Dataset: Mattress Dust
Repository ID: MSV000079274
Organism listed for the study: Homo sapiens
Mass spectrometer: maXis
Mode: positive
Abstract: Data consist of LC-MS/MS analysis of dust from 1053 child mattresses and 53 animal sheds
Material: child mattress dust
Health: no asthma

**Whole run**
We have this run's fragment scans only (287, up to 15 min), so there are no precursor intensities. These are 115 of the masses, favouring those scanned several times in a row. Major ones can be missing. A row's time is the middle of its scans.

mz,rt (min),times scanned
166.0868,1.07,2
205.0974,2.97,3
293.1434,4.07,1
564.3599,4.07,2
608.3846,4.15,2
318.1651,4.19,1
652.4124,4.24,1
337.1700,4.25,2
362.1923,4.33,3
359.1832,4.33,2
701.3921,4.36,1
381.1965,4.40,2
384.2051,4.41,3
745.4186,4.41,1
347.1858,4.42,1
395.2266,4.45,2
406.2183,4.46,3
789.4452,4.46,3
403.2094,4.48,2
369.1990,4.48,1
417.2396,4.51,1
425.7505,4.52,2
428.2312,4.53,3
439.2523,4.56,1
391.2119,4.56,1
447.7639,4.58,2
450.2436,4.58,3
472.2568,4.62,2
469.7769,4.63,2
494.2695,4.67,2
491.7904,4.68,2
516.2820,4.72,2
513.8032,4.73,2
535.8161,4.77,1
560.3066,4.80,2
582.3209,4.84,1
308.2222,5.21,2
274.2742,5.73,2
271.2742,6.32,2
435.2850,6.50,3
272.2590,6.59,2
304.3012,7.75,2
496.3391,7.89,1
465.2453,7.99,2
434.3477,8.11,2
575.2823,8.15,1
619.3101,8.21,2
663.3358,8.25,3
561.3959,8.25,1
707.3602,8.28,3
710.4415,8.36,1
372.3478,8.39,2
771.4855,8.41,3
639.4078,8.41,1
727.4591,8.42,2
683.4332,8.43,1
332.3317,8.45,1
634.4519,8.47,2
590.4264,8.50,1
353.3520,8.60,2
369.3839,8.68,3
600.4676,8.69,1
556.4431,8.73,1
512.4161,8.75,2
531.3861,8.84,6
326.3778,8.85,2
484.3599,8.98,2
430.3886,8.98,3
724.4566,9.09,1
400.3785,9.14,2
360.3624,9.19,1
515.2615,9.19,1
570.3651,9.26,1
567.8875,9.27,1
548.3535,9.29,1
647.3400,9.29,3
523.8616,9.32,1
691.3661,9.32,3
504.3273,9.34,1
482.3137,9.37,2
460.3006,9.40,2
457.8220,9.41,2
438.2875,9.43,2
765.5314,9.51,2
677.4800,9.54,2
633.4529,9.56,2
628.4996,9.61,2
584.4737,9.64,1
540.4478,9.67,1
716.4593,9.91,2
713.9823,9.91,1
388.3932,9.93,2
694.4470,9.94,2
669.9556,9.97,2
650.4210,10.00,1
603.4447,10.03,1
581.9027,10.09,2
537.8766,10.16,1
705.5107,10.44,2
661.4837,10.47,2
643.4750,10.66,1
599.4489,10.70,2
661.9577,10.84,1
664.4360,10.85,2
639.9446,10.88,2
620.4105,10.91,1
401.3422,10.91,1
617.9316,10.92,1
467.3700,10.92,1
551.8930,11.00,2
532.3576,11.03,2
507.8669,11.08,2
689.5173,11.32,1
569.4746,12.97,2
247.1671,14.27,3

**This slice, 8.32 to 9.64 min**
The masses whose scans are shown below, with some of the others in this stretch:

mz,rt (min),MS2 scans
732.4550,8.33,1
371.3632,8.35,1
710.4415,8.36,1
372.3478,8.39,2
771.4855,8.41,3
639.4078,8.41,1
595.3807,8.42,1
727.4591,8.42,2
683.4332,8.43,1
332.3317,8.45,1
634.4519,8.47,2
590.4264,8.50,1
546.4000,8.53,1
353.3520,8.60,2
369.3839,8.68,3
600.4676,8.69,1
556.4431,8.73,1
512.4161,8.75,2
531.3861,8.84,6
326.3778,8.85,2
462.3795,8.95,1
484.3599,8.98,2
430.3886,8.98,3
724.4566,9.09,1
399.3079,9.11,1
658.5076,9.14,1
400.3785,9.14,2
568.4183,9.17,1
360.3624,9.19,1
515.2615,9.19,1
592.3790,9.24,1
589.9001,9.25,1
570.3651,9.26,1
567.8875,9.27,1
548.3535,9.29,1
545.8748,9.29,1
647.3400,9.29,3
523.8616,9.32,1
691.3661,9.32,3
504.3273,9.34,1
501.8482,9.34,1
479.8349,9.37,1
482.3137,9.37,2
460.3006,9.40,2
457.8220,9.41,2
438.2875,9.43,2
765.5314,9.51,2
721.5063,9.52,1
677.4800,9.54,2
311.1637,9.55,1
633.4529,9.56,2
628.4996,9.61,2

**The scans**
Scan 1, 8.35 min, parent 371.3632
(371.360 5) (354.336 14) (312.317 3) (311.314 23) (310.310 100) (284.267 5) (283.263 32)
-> C22H47N2O2+; most likely C22H46N2O2 as [M+H]+. No structure assigned.
Peaks: 283.263 C18H35O2+; 310.310 C20H40NO+; 354.336 C22H44NO2+; 371.360 precursor

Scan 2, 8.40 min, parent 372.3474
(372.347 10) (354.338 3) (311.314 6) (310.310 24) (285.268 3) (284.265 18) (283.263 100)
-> C22H46NO3+; most likely C22H45NO3 as [M+H]+. No structure assigned.
Peaks: 283.263 C18H35O2+; 310.310 C20H40NO+; 372.347 precursor
Chance of each structure for C22H46NO3 [M]+: 2-hexadecanoyloxyethyl-(2-hydroxyethyl)-dimethylazanium, CCCCCCCCCCCCCCCC(=O)OCC[N+](C)(C)CCO, p=0.11; something else, p=0.89

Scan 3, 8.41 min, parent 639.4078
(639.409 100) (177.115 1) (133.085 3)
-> Likely Nonoxynol-9, CCCCCCCCCc1ccc(OCCOCCOCCOCCOCCOCCOCCOCCOCCO)cc1 or a close isomer (C33H60O10, [M+Na]+). This scan alone may not settle the call.
Chance of each structure for C33H60O10 [M+Na]+: Nonoxynol-9, CCCCCCCCCc1ccc(OCCOCCOCCOCCOCCOCCOCCOCCOCCO)cc1, p=0.35; something else, p=0.65

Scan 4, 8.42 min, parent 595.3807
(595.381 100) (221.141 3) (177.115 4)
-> Best ion formula, uncertain: C33H55O9+. This scan alone may not settle the call.

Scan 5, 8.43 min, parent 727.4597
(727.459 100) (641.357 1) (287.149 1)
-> [M+Na]+ of C37H68O12; a weak lead is CCCCCCCCCc1ccc(OCCOCCOCCOCCOCCOCCOCCOCCOCCOCCOCCO)cc1 or something close to it. This ion alone may not settle the call.
Peaks: 641.357 C31H54NaO12+; 727.459 precursor

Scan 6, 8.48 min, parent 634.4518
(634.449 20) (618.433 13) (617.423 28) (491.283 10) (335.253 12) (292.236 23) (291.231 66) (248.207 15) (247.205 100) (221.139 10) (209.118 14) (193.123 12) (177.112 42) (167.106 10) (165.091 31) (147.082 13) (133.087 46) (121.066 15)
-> Comes out with scan 3, and the two masses fit one molecule, C33H60O10, as [M+Na]+ there and [M+NH4]+ here. Tentatively Nonoxynol-9, CCCCCCCCCc1ccc(OCCOCCOCCOCCOCCOCCOCCOCCOCCO)cc1 (C33H60O10, [M+NH4]+).
Peaks: 121.066 C8H9O+; 147.082 C10H11O+; 165.091 C10H13O2+; 167.106 C10H15O2+; 193.123 C12H17O2+; 209.118 C12H17O3+; 221.139 C10H21O5+; 247.205 C17H27O+; 291.231 C19H31O2+; 491.283 C24H43O10+; 617.423 C33H61O10+; 634.449 precursor
Chance of each structure for C33H60O10 [M+NH4]+: Nonoxynol-9, CCCCCCCCCc1ccc(OCCOCCOCCOCCOCCOCCOCCOCCOCCO)cc1, p=0.53; CCC(C)CCC(CC)c1ccc(OCCOCCOCCOCCOCCOCCOCCOCCOCCO)cc1, p=0.07; CCC(C)CC(C)(CC)c1ccc(OCCOCCOCCOCCOCCOCCOCCOCCOCCO)cc1, p=0.06; CCCCCCC(C)(C)c1ccc(OCCOCCOCCOCCOCCOCCOCCOCCOCCO)cc1, p=0.05; something else, p=0.29

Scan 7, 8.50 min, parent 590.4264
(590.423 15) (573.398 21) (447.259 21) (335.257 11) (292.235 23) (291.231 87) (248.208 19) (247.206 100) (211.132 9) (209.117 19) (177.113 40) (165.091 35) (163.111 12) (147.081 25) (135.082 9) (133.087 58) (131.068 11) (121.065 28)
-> [M+NH4]+ of C31H56O9; a weak lead is CCCCCCCCCc1ccc(OCCOCCOCCOCCOCCOCCOCCOCCO)cc1 or something close to it. Likely class: Benzene and substituted derivatives.
Peaks: 121.065 C8H9O+; 131.068 C6H11O3+; 147.081 C10H11O+; 163.111 C11H15O+; 165.091 C10H13O2+; 209.117 C12H17O3+; 211.132 C12H19O3+; 247.206 C17H27O+; 291.231 C19H31O2+; 447.259 C22H39O9+; 573.398 C31H57O9+; 590.423 precursor
Chance of each structure for C31H56O9 [M+NH4]+: CCCCCCC(C)(C)c1ccc(OCCOCCOCCOCCOCCOCCOCCOCCO)cc1, p=0.19; CCCCCCCCCc1ccc(OCCOCCOCCOCCOCCOCCOCCOCCO)cc1, p=0.19; something else, p=0.62

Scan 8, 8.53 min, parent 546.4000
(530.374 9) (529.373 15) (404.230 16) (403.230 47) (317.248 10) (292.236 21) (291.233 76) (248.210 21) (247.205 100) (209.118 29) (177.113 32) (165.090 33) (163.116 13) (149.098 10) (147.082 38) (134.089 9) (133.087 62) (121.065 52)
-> [M+NH4]+ of C29H52O8; a weak lead is CCCCCCCCCc1ccc(OCCOCCOCCOCCOCCOCCOCCO)cc1 or something close to it.
Peaks: 121.065 C8H9O+; 147.082 C10H11O+; 165.090 C10H13O2+; 209.118 C12H17O3+; 247.205 C17H27O+; 291.233 C19H31O2+; 403.230 C20H35O8+; 404.230 C19H34NO8+; 529.373 C29H53O8+; 530.374 C28H52NO8+
Chance of each structure for C29H52O8 [M+NH4]+: CCCCCCCCCc1ccc(OCCOCCOCCOCCOCCOCCOCCO)cc1, p=0.21; CCCCCCC(C)(C)c1ccc(OCCOCCOCCOCCOCCOCCOCCO)cc1, p=0.17; something else, p=0.62

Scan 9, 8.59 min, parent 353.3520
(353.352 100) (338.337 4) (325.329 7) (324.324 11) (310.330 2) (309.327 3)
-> Best ion formula, uncertain: C22H45N2O+. This scan alone may not settle the call.
Peaks: 309.327 C20H41N2+; 324.324 C21H42NO+; 353.352 precursor

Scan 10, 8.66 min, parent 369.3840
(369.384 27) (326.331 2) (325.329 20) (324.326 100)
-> Likely Stearamidopropyl dimethylamine, CCCCCCCCCCCCCCCCCC(=O)NCCCN(C)C or a close isomer (C23H48N2O, [M+H]+). Likely class: Fatty Acyls.
Peaks: 324.326 C21H42NO+; 369.384 precursor

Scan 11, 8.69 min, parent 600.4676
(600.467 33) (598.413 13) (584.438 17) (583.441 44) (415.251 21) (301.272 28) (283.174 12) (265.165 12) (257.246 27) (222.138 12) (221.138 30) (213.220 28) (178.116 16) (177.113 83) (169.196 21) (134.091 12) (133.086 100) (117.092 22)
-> [M+NH4]+ of C30H62O10; a weak lead is Polidocanol, CCCCCCCCCCCCOCCOCCOCCOCCOCCOCCOCCOCCOCCO or something close to it. Likely class: Organooxygen compounds.
Peaks: 117.092 C6H13O2+; 169.196 C12H25+; 213.220 C14H29O+; 221.138 C10H21O5+; 257.246 C16H33O2+; 265.165 C12H25O6+; 283.174 C12H27O7+; 301.272 C18H37O3+; 415.251 C18H39O10+; 583.441 C30H63O10+; 584.438 C29H62NO10+; 600.467 precursor

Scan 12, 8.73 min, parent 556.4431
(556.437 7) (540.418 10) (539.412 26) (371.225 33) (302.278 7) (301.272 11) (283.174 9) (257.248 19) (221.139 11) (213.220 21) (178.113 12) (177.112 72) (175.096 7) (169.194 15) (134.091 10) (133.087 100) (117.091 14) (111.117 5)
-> [M+NH4]+ of C28H58O9; a weak lead is Octaethylene glycol monododecyl ether, CCCCCCCCCCCCOCCOCCOCCOCCOCCOCCOCCOCCO or something close to it. Likely class: Organooxygen compounds.
Peaks: 111.117 C8H15+; 117.091 C6H13O2+; 169.194 C12H25+; 175.096 C8H15O4+; 213.220 C14H29O+; 221.139 C10H21O5+; 257.248 C16H33O2+; 283.174 C12H27O7+; 301.272 C18H37O3+; 371.225 C16H35O9+; 539.412 C28H59O9+; 556.437 precursor

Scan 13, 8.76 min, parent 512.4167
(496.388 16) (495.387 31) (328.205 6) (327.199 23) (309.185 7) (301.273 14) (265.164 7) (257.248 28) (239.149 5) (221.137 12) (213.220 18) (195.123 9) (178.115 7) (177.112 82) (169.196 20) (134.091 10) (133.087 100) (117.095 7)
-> [M+NH4]+ of C26H54O8; a weak lead is Dodecylheptaglycol, CCCCCCCCCCCCOCCOCCOCCOCCOCCOCCOCCO or something close to it. Likely class: Organooxygen compounds.
Peaks: 169.196 C12H25+; 195.123 C8H19O5+; 213.220 C14H29O+; 221.137 C10H21O5+; 239.149 C10H23O6+; 257.248 C16H33O2+; 265.164 C12H25O6+; 327.199 C14H31O8+; 495.387 C26H55O8+; 496.388 C25H54NO8+

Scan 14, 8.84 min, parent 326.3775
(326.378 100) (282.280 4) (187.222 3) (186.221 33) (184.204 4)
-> Likely Didecyl-dimethylammonium, CCCCCCCCCC[N+](C)(C)CCCCCCCCCC or a close isomer (C22H48N, [M]+). Likely class: Organonitrogen compounds.
Peaks: 184.204 C12H26N+; 186.221 C12H28N+; 326.378 precursor
Chance of each structure for C22H48N [M]+: Didecyl-dimethylammonium, CCCCCCCCCC[N+](C)(C)CCCCCCCCCC, p=0.44; something else, p=0.56

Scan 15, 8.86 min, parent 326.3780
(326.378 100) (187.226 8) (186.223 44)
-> [M]+ of C22H48N: Didecyl-dimethylammonium, CCCCCCCCCC[N+](C)(C)CCCCCCCCCC, or an isomer much like it.
Peaks: 186.223 C12H28N+; 326.378 precursor

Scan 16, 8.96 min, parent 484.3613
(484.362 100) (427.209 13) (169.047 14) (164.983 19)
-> Composition C25H51NNaO6+; not identified further. This ion alone may not settle the call.

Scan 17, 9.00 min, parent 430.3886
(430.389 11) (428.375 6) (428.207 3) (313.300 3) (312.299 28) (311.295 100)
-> [M]+ of C25H52NO4; a weak lead is bis(2-hydroxyethyl)-methyl-(2-octadecanoyloxyethyl)azanium, CCCCCCCCCCCCCCCCCC(=O)OCC[N+](C)(CCO)CCO or something close to it.
Peaks: 311.295 C20H39O2+; 430.389 precursor

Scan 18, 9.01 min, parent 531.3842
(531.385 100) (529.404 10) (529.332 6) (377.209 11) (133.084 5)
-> Composition C27H56NaO8+; not identified further. This ion alone may not settle the call.

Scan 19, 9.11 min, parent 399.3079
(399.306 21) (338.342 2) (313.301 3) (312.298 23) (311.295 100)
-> [M+Na]+ of C21H44O5; a weak lead is 2-[2-[2-(2-tridecan-7-yloxyethoxy)ethoxy]ethoxy]ethanol, CCCCCCC(CCCCCC)OCCOCCOCCOCCO or something close to it. Likely class: Organooxygen compounds. This ion alone may not settle the call.
Peaks: 311.295 C20H39O2+; 399.306 precursor

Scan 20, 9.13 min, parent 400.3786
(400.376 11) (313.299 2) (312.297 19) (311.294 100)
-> [M]+ of C24H50NO3; a weak lead is 2-hydroxyethyl-dimethyl-(2-octadecanoyloxyethyl)azanium, CCCCCCCCCCCCCCCCCC(=O)OCC[N+](C)(C)CCO or something close to it.
Peaks: 311.294 C20H39O2+; 400.376 precursor

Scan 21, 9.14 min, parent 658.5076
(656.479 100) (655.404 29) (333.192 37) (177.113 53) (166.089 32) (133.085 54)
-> C33H72NO11+; most likely C33H68O11 as [M+NH4]+. No structure assigned.

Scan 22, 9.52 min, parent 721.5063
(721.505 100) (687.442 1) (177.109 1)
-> Best ion formula, uncertain: C36H74NaO12+. This ion alone may not settle the call.

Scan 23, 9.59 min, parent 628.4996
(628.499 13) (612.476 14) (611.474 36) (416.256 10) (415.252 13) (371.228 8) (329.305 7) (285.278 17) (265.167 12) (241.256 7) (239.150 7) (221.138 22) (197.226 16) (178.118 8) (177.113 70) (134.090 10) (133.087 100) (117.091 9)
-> C32H70NO10+; most likely C32H66O10 as [M+NH4]+. No structure assigned.
Peaks: 117.091 C6H13O2+; 197.226 C14H29+; 221.138 C10H21O5+; 239.150 C10H23O6+; 285.278 C18H37O2+; 329.305 C20H41O3+; 371.228 C16H35O9+; 415.252 C18H39O10+; 611.474 C32H67O10+; 628.499 precursor
Chance of each structure for C32H66O10 [M+NH4]+: CCCCCCCCCCCCCCOCCOCCOCCOCCOCCOCCOCCOCCOCCO, p=0.51; something else, p=0.49

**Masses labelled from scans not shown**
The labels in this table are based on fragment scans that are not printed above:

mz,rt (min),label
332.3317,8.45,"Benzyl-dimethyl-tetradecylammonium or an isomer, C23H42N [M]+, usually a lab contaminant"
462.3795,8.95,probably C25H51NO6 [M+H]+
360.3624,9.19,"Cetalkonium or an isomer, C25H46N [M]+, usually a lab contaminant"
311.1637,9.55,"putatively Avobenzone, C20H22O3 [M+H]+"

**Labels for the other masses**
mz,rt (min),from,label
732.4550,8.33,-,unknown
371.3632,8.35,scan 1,probably C22H46N2O2 [M+H]+
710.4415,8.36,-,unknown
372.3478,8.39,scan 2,probably C22H45NO3 [M+H]+
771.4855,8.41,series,"likely an ethoxylated polymer, in a series with steps of C2H4O"
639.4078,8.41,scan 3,"likely Nonoxynol-9 or an isomer, C33H60O10 [M+Na]+, usually a lab contaminant"
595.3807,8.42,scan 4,"tentatively C33H55O9+, in a PEG-type series, so probably a contaminant"
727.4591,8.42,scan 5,"tentatively CCCCCCCCCc1ccc(OCCOCCOCCOCCOCCOCCOCCOCCOCCOCCOCCO)cc1 or an isomer, C37H68O12 [M+Na]+, usually a lab contaminant"
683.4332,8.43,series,"likely an ethoxylated polymer, in a series with steps of C2H4O"
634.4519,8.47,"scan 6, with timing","probably [M+NH4]+ of the molecule that gives 639.4078 (likely Nonoxynol-9 or an isomer), usually a lab contaminant"
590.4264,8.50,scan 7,"tentatively CCCCCCCCCc1ccc(OCCOCCOCCOCCOCCOCCOCCOCCO)cc1 or an isomer, C31H56O9 [M+NH4]+, usually a lab contaminant"
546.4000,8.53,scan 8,"tentatively CCCCCCCCCc1ccc(OCCOCCOCCOCCOCCOCCOCCO)cc1 or an isomer, C29H52O8 [M+NH4]+, usually a lab contaminant"
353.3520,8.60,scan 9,tentatively C22H45N2O+
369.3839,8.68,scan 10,"likely Stearamidopropyl dimethylamine or an isomer, C23H48N2O [M+H]+, usually a lab contaminant"
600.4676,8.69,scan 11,"tentatively Polidocanol or an isomer, C30H62O10 [M+NH4]+, usually a lab contaminant"
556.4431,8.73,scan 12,"tentatively Octaethylene glycol monododecyl ether or an isomer, C28H58O9 [M+NH4]+, usually a lab contaminant"
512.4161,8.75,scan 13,"tentatively Dodecylheptaglycol or an isomer, C26H54O8 [M+NH4]+, usually a lab contaminant"
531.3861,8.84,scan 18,probably C27H56NaO8+
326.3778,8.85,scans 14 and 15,"likely Didecyl-dimethylammonium or an isomer, C22H48N [M]+, usually a lab contaminant"
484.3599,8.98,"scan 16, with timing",probably [M+Na]+ of the molecule that gives 462.3795 (C25H51NO6)
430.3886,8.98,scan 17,"tentatively bis(2-hydroxyethyl)-methyl-(2-octadecanoyloxyethyl)azanium or an isomer, C25H52NO4 [M]+, usually a lab contaminant"
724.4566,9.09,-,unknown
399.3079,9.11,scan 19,"tentatively 2-[2-[2-(2-tridecan-7-yloxyethoxy)ethoxy]ethoxy]ethanol or an isomer, C21H44O5 [M+Na]+, usually a lab contaminant"
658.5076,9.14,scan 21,probably C33H68O11 [M+NH4]+
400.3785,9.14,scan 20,"tentatively 2-hydroxyethyl-dimethyl-(2-octadecanoyloxyethyl)azanium or an isomer, C24H50NO3 [M]+, usually a lab contaminant"
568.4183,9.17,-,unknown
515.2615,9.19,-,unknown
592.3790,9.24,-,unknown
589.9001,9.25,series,"likely an ethoxylated polymer, in a series with steps of C2H4O"
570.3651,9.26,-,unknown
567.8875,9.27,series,"likely an ethoxylated polymer, in a series with steps of C2H4O"
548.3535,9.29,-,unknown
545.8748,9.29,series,"likely an ethoxylated polymer, in a series with steps of C2H4O"
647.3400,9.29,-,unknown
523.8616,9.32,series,"likely an ethoxylated polymer, in a series with steps of C2H4O"
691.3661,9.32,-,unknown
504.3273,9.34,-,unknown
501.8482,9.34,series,"likely an ethoxylated polymer, in a series with steps of C2H4O"
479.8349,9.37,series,"likely an ethoxylated polymer, in a series with steps of C2H4O"
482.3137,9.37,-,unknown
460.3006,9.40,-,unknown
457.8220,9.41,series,"likely an ethoxylated polymer, in a series with steps of C2H4O"
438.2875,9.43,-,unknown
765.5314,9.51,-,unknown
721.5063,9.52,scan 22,tentatively C36H74NaO12+
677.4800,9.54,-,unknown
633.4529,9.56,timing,probably [M+Na]+ of the molecule that gives 628.4996 (C32H66O10)
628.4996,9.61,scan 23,probably C32H66O10 [M+NH4]+

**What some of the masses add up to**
- At 8.41 min, 2 masses probably come from one molecule, likely Nonoxynol-9 or an isomer (C33H60O10), usually a lab contaminant: 639.4078 [M+Na]+ and 634.4519 [M+NH4]+.
- At 8.95 min, 2 masses probably come from one molecule, C25H51NO6: 462.3795 [M+H]+ and 484.3599 [M+Na]+.
- At 9.61 min, 2 masses probably come from one molecule, C32H66O10: 628.4996 [M+NH4]+ and 633.4529 [M+Na]+.